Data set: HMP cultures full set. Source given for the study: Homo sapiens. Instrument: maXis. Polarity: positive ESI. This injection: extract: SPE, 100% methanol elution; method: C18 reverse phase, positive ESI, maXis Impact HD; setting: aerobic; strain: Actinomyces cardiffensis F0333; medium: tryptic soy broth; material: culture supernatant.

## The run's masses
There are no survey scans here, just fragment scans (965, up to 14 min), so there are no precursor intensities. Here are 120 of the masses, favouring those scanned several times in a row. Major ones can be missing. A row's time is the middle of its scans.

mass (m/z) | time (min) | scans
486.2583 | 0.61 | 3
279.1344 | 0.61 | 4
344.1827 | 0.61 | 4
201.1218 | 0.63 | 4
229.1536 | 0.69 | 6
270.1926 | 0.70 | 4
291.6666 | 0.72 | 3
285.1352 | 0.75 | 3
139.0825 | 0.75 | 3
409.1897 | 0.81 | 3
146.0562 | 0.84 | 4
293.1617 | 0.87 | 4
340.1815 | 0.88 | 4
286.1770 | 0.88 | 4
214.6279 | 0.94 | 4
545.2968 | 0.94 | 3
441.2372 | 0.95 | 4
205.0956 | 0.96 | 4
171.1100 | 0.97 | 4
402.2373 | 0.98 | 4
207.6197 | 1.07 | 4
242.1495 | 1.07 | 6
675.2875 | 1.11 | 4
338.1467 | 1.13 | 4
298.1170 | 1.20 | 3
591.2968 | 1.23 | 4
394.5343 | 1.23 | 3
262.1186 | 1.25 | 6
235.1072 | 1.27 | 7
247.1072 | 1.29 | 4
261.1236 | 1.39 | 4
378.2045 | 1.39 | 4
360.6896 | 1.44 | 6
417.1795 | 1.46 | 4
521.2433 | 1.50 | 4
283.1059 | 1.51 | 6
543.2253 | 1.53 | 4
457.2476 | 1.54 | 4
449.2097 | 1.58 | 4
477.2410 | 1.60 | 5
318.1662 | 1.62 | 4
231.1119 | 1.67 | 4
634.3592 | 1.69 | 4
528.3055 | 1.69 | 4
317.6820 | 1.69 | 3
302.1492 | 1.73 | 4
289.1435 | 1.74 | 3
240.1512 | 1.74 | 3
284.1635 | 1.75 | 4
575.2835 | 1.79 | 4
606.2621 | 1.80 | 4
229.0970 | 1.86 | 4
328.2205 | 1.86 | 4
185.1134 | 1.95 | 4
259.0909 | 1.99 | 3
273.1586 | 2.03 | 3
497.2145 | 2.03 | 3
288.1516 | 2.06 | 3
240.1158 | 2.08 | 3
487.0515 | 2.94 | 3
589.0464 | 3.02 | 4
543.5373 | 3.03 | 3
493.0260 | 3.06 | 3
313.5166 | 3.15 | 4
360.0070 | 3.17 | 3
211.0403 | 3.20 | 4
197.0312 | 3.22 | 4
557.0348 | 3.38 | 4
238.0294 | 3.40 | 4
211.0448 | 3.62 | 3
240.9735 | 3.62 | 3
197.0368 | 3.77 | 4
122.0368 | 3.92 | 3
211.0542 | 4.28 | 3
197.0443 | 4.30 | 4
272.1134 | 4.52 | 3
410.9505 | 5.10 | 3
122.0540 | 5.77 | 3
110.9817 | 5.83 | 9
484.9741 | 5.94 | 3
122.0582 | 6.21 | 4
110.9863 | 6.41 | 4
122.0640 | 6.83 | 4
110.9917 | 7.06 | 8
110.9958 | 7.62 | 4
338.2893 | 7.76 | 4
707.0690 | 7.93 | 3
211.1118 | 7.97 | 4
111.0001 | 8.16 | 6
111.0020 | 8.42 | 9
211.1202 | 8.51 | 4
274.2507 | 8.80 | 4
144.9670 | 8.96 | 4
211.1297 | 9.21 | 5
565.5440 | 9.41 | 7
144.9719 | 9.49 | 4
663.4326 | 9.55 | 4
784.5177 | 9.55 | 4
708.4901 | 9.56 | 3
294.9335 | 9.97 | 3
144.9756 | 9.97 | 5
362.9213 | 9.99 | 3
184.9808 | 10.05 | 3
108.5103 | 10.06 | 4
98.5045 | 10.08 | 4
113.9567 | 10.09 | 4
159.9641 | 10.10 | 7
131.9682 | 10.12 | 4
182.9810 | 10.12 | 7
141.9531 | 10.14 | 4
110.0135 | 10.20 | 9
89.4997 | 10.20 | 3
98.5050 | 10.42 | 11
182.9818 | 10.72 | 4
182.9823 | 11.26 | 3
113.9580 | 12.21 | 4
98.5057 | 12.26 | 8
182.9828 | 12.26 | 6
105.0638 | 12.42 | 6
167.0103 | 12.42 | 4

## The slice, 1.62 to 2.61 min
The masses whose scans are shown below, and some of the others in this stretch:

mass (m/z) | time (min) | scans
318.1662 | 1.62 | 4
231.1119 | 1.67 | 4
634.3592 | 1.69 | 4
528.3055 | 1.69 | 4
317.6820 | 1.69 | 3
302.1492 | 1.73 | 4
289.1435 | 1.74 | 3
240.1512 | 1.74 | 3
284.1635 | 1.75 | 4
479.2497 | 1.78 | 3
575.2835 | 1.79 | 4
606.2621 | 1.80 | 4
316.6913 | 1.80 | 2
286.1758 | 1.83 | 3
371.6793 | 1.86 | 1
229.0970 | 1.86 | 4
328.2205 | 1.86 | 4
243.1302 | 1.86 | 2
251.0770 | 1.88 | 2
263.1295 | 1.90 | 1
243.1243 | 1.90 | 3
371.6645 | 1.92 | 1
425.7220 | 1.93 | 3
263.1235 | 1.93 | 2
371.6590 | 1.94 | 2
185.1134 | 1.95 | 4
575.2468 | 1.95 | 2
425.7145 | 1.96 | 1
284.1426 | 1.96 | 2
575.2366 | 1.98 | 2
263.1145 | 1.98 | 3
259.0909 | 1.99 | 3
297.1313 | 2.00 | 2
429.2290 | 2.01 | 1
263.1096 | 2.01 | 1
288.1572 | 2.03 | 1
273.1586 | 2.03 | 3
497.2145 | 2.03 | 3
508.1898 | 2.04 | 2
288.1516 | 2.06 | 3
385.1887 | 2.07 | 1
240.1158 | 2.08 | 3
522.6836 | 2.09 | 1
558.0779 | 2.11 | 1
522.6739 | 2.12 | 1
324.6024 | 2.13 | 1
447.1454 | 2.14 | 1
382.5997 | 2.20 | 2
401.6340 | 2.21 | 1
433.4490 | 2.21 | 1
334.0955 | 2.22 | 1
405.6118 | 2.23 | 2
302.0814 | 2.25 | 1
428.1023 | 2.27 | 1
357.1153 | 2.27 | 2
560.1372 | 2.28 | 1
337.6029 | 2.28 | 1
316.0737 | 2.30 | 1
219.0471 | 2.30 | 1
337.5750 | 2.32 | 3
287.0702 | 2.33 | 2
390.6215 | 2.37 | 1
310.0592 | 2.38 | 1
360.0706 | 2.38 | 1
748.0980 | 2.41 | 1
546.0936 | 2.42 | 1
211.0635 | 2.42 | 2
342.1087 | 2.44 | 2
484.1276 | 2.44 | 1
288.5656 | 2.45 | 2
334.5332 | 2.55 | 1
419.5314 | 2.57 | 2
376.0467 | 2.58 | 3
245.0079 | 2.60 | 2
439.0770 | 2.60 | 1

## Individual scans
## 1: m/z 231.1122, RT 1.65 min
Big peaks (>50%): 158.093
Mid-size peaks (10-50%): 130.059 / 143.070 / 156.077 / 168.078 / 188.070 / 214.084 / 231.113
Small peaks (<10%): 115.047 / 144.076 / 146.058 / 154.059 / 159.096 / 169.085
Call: Composition C13H15N2O2+; not identified further. A better scan would help confirm this. Much of the strong signal is not assigned to this ion.

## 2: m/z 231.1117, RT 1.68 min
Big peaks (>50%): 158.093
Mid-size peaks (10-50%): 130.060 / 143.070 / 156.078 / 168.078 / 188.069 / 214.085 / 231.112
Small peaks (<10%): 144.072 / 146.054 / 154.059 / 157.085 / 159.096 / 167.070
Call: Composition C13H15N2O2+; not identified further. A better scan would help confirm this. Much of the strong signal is not assigned to this ion.

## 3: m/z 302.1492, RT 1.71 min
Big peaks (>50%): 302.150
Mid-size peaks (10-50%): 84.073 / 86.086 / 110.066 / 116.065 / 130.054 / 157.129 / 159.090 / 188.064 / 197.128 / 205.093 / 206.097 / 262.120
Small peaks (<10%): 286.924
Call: Composition C16H20N3O3+; not identified further. A better scan would help confirm this.

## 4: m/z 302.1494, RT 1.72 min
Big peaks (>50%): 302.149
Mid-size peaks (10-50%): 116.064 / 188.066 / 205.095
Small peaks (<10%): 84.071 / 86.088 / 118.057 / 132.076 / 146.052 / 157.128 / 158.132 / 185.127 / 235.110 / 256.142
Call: [M+H]+ of C16H19N3O3; a weak lead is prolyltryptophan, O=C(O)C(Cc1c[nH]c2ccccc12)NC(=O)C1CCCN1 or something close to it.

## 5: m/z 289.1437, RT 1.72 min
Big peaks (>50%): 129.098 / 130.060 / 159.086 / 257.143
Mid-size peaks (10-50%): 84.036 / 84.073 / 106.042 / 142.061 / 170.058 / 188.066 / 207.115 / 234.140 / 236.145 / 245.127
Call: Ion formula probably C17H21O4+. Much of the strong signal is not assigned to this ion.

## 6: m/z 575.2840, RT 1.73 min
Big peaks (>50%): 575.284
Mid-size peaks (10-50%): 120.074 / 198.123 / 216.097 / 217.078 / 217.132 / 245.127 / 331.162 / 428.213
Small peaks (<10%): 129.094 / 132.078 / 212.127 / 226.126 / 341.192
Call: [M+H]+ of C27H38N6O8; a weak lead is NC(=O)CCC(NC(=O)C1CCCN1C(=O)C1CCCN1C(=O)C(N)Cc1ccccc1)C(=O)NC(CO)C(=O)O or something close to it. Likely class: Polypeptides. A better scan would help confirm this.
Annotated peaks:
  198.123 = C9H16N3O2+
  212.127 = C11H18NO3+
  216.097 = C8H14N3O4+
  245.127 = C14H17N2O2+
  428.213 = C18H30N5O7+ loss of C9H9NO
  575.284 = precursor

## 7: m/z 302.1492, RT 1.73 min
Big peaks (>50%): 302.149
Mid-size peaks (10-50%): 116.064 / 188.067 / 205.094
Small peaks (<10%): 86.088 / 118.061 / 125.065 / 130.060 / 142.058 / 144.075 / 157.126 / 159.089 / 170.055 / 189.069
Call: Ion formula probably C16H20N3O3+. A better scan would help confirm this.

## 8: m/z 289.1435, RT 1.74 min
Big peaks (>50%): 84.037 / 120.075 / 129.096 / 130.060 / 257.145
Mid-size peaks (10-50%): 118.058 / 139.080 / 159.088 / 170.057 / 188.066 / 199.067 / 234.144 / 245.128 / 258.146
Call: Not annotated.

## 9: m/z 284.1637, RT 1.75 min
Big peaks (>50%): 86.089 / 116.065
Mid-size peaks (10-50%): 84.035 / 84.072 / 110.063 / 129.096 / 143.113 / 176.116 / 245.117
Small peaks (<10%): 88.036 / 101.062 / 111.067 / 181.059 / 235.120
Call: Ion formula probably C18H22NO2+. A better scan would help confirm this. Much of the strong signal is not assigned to this ion.

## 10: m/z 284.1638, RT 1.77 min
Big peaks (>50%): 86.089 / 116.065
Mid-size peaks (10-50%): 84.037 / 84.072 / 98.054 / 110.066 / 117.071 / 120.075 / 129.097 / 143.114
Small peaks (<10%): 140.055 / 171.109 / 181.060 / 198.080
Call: Ion formula probably C18H22NO2+. A better scan would help confirm this. Much of the strong signal is not assigned to this ion.

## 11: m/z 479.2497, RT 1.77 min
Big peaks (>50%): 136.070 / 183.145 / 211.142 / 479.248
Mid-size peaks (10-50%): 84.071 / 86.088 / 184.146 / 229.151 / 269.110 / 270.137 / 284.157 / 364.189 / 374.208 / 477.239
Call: Likely formula C23H34N4O7 ([M+H]+, ion C23H35N4O7+).

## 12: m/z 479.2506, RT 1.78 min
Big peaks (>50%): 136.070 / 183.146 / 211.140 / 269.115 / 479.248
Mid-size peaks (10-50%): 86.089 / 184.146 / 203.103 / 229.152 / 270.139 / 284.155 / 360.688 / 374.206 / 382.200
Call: Likely formula C23H34N4O7 ([M+H]+, ion C23H35N4O7+).
Annotated peaks:
  136.070 = C3H10N3O3+
  203.103 = C8H15N2O4+
  211.140 = C6H19N4O4+
  229.152 = C11H21N2O3+
  374.206 = C20H28N3O4+ loss of C3H7NO3
  479.248 = precursor
Chance of each structure for C23H34N4O7 [M+H]+:
  CCC(C)C(NC(=O)C1CCCN1)C(=O)NC(Cc1ccc(O)cc1)C(=O)NC(CO)C(=O)O (in silico) 6%
  CC(C)CC(NC(=O)C1CCCN1)C(=O)NC(Cc1ccc(O)cc1)C(=O)NC(CO)C(=O)O (in silico) 4%
  none of these 90%

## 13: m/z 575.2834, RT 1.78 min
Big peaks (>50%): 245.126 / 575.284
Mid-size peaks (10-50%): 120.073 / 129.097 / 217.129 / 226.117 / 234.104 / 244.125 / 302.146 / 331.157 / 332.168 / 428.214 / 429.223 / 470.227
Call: [M+H]+ of C27H38N6O8; a weak lead is NC(=O)CCC(NC(=O)C1CCCN1C(=O)C1CCCN1C(=O)C(N)Cc1ccccc1)C(=O)NC(CO)C(=O)O or something close to it. A better scan would help confirm this.
Annotated peaks:
  217.129 = C8H17N4O3+
  244.125 = C5H18N5O6+
  331.157 = C8H23N6O8+
  470.227 = C25H32N3O6+ loss of C2H7N3O2
  575.284 = precursor

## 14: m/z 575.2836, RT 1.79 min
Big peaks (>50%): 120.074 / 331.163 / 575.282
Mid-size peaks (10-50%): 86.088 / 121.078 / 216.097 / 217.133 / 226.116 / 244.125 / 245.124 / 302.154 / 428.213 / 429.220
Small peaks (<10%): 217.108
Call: Likely NC(=O)CCC(NC(=O)C1CCCN1C(=O)C1CCCN1C(=O)C(N)Cc1ccccc1)C(=O)NC(CO)C(=O)O or a close isomer (C27H38N6O8, [M+H]+).
Annotated peaks:
  216.097 = C8H14N3O4+
  217.133 = C13H17N2O+
  244.125 = C5H18N5O6+
  245.124 = C9H17N4O4+
  331.163 = C18H23N2O4+
  428.213 = C18H30N5O7+ loss of C9H9NO
  429.220 = C20H33N2O8+ loss of C7H6N4
  575.282 = precursor

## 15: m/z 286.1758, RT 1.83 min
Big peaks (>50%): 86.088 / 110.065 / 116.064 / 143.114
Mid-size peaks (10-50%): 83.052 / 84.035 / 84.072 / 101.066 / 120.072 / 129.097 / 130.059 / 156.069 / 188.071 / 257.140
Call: Ion formula probably C13H24N3O4+. A better scan would help confirm this. Much of the strong signal is not assigned to this ion.

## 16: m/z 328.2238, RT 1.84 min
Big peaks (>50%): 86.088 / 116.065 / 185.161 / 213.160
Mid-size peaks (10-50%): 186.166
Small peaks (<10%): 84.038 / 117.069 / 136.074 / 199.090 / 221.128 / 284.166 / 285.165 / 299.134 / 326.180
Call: Composition C16H30N3O4+; not identified further. A better scan would help confirm this. Much of the strong signal is not assigned to this ion.

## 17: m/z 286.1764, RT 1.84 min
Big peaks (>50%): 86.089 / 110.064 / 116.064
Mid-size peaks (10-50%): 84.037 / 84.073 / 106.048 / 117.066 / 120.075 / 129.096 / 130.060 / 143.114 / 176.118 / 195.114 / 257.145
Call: Ion formula probably C13H24N3O4+. A better scan would help confirm this. Much of the strong signal is not assigned to this ion.

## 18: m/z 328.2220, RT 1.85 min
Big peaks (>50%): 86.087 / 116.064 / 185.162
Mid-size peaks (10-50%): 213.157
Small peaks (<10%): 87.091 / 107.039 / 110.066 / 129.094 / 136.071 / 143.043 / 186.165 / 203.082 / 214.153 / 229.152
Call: Composition C16H30N3O4+; not identified further. A better scan would help confirm this. Much of the strong signal is not assigned to this ion.

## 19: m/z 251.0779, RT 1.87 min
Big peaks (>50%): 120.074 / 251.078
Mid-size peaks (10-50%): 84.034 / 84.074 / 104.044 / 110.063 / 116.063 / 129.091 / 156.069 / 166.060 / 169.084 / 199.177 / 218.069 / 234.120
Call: Unassigned.

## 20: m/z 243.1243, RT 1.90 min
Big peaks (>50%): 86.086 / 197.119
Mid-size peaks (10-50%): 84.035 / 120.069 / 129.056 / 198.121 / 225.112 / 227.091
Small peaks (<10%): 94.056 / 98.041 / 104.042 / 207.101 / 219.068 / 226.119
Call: Neutral losses: H2O to 225.112, CH2O2 to 197.119.

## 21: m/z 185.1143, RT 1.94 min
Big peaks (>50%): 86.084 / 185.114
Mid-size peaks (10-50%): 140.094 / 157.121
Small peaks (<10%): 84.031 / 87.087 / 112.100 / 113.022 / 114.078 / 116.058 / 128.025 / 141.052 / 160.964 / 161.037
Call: Neutral losses: CH3NO to 140.094.

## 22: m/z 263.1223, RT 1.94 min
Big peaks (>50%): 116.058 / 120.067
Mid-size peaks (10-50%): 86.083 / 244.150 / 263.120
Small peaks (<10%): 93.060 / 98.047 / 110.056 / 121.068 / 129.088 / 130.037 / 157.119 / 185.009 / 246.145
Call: Candidate ion formulas, none certain: C10H19N2O6+ 0.15.

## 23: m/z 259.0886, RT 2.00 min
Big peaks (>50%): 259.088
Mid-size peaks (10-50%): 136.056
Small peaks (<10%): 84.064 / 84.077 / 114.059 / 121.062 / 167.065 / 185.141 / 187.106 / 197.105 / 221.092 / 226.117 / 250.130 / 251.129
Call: Not annotated.

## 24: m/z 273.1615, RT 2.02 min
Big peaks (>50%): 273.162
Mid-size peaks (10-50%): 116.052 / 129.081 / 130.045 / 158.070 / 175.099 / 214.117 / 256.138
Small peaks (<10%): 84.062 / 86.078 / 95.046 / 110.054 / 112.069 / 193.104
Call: Not annotated.

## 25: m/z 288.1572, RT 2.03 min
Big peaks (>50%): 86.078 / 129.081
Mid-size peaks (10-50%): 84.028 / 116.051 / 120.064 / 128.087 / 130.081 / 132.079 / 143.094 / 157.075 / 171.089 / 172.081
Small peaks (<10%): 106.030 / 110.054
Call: By mass alone: 120.064 C4H10NO3+.

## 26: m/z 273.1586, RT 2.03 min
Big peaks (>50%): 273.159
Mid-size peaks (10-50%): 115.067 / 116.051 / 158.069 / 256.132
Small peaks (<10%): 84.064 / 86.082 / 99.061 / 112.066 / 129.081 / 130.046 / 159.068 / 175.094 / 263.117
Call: Neutral losses: NH3 to 256.132.

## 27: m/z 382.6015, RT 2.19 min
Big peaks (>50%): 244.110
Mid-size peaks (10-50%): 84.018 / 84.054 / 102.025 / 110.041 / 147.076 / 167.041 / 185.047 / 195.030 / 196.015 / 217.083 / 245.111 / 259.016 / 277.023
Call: By mass alone: 147.076 C5H11N2O3+, 84.054 C3H6N3+.

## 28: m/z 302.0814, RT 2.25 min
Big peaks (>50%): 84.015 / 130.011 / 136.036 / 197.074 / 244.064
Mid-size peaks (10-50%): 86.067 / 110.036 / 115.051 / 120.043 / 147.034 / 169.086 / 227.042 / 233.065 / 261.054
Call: Ion formula probably C14H17NNaO3S+. This ion alone may not settle the call. Much of the strong signal is not assigned to this ion.

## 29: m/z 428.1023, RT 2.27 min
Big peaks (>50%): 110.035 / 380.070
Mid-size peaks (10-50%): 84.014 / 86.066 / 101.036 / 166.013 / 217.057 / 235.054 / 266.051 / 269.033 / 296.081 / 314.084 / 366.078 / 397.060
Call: Neutral losses: CH5N to 397.060.

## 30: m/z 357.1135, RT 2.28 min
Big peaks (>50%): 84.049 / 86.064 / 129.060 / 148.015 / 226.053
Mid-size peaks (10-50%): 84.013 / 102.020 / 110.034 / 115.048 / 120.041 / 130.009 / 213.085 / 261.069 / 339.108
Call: By mass alone: 110.034 C4H4N3O+.

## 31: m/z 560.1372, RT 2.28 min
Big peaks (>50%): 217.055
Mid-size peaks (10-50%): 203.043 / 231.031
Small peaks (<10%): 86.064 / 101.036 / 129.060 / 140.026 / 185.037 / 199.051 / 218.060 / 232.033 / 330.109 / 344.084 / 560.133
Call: Candidate ion formulas, none certain: C18H32N3O13P2+ 0.22.

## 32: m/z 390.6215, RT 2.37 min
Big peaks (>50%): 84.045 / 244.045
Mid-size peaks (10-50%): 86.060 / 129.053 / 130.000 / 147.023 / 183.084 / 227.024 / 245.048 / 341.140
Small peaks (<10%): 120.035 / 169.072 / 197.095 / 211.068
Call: By mass alone: 86.060 C4H8NO+, 84.045 C4H6NO+. Commonly read as 84.045 (glutamate or glutamine fragment), though other structures fit.

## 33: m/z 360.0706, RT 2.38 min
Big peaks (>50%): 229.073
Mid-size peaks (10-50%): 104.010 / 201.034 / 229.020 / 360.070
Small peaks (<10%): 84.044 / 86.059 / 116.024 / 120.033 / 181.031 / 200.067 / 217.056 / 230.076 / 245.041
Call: By mass alone: 86.059 C4H8NO+.

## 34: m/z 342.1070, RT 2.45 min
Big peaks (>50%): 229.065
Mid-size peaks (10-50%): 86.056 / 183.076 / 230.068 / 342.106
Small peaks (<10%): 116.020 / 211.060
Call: Candidate ion formulas, none certain: C17H16N3O5+ 0.09.

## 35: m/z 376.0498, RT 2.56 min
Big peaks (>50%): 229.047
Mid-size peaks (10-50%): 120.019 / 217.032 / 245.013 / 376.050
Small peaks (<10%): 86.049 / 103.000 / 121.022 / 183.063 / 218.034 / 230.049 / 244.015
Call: Candidate ion formulas, none certain: C17H12ClFN3O4+ 0.09.

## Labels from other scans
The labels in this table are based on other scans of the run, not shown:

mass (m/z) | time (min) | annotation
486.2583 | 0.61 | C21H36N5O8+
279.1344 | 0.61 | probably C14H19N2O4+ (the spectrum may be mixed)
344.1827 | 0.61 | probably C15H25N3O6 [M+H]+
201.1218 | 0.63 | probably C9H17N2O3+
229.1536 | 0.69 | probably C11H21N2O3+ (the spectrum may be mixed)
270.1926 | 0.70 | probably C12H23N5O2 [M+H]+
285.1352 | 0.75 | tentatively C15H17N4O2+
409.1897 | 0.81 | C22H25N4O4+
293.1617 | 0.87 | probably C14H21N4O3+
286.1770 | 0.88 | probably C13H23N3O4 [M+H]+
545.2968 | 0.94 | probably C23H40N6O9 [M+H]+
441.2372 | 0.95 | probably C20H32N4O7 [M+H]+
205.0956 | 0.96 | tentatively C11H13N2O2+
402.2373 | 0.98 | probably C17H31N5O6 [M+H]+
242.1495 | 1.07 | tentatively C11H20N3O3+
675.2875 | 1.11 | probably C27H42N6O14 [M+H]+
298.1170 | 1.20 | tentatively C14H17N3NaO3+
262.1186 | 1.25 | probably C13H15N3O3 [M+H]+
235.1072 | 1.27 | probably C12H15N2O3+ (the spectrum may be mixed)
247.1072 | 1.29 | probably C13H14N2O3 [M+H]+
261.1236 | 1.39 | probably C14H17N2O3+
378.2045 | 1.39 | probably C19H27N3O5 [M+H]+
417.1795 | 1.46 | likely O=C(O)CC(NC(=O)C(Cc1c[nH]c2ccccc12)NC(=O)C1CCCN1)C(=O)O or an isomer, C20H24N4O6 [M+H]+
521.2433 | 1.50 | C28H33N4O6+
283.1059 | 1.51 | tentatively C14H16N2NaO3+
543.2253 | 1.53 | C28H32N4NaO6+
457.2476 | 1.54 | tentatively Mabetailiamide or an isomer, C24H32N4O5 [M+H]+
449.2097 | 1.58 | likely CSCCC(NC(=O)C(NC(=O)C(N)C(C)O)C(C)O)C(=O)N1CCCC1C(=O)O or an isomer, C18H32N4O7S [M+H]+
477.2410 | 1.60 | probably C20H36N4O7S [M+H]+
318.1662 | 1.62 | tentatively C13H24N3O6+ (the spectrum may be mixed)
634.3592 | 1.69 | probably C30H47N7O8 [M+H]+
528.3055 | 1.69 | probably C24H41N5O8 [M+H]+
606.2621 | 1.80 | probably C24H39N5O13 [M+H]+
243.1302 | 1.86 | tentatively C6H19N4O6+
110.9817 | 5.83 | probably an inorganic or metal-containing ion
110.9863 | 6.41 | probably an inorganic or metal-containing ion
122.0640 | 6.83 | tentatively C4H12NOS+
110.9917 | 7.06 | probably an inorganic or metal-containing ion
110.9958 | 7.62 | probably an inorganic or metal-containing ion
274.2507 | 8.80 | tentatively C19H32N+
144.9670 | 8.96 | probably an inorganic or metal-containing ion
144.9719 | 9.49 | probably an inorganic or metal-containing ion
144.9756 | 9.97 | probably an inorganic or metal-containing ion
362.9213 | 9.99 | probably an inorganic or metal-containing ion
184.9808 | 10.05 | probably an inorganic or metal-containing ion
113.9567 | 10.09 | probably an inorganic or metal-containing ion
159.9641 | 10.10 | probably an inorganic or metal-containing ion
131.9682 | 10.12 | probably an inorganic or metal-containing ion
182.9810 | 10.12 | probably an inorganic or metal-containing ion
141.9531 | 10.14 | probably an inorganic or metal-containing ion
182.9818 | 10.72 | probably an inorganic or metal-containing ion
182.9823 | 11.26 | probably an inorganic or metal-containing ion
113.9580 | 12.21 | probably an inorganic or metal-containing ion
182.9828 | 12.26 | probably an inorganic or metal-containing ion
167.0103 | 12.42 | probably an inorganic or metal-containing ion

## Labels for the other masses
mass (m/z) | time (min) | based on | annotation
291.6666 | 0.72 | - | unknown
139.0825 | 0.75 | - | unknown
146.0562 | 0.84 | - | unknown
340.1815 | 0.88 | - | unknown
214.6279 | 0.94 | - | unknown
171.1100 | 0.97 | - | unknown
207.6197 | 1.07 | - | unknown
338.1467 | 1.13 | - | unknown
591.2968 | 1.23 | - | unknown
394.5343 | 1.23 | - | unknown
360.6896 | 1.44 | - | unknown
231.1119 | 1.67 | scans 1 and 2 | probably C13H15N2O2+ (the spectrum may be mixed)
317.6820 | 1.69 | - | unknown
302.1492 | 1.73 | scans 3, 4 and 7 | tentatively prolyltryptophan or an isomer, C16H19N3O3 [M+H]+
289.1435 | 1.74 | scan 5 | tentatively C17H21O4+ (the spectrum may be mixed)
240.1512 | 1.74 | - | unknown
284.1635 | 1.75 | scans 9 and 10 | tentatively C18H22NO2+ (the spectrum may be mixed)
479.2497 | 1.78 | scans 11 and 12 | probably C23H34N4O7 [M+H]+
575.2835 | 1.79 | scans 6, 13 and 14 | likely NC(=O)CCC(NC(=O)C1CCCN1C(=O)C1CCCN1C(=O)C(N)Cc1ccccc1)C(=O)NC(CO)C(=O)O or an isomer, C27H38N6O8 [M+H]+
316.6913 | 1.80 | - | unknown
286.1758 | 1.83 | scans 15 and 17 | tentatively C13H24N3O4+ (the spectrum may be mixed)
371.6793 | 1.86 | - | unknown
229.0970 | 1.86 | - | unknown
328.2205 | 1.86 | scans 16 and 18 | probably C16H30N3O4+ (the spectrum may be mixed)
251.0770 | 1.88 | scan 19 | unknown
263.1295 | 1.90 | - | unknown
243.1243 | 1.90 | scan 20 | unknown
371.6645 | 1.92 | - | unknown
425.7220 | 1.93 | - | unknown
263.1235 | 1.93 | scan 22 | unknown
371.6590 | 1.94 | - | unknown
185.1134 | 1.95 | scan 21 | unknown
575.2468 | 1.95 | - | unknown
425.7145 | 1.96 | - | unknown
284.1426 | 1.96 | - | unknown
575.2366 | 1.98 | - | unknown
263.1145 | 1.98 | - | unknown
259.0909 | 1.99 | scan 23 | unknown
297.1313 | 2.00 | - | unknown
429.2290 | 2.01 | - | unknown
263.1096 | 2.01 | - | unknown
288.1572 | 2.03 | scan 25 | unknown
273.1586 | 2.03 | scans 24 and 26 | unknown
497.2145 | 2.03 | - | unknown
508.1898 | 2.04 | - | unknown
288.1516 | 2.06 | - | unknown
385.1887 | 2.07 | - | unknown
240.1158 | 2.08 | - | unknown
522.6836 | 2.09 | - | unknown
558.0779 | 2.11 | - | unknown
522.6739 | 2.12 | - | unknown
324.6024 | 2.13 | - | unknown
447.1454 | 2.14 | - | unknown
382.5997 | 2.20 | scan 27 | unknown
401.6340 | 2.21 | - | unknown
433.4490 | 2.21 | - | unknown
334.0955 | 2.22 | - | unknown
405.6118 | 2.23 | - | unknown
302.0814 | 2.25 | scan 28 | tentatively C14H17NNaO3S+ (the spectrum may be mixed)
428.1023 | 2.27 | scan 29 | unknown
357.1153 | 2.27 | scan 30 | unknown
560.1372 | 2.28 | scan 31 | unknown
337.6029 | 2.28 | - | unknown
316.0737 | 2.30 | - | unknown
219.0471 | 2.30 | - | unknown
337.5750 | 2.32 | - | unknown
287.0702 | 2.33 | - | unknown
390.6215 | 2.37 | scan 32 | unknown
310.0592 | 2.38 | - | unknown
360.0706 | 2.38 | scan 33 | unknown
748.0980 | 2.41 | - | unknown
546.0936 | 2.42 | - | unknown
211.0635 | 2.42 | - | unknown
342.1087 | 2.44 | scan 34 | unknown
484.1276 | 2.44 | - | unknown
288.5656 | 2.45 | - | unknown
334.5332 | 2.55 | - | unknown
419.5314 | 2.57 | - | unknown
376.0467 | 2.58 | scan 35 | unknown
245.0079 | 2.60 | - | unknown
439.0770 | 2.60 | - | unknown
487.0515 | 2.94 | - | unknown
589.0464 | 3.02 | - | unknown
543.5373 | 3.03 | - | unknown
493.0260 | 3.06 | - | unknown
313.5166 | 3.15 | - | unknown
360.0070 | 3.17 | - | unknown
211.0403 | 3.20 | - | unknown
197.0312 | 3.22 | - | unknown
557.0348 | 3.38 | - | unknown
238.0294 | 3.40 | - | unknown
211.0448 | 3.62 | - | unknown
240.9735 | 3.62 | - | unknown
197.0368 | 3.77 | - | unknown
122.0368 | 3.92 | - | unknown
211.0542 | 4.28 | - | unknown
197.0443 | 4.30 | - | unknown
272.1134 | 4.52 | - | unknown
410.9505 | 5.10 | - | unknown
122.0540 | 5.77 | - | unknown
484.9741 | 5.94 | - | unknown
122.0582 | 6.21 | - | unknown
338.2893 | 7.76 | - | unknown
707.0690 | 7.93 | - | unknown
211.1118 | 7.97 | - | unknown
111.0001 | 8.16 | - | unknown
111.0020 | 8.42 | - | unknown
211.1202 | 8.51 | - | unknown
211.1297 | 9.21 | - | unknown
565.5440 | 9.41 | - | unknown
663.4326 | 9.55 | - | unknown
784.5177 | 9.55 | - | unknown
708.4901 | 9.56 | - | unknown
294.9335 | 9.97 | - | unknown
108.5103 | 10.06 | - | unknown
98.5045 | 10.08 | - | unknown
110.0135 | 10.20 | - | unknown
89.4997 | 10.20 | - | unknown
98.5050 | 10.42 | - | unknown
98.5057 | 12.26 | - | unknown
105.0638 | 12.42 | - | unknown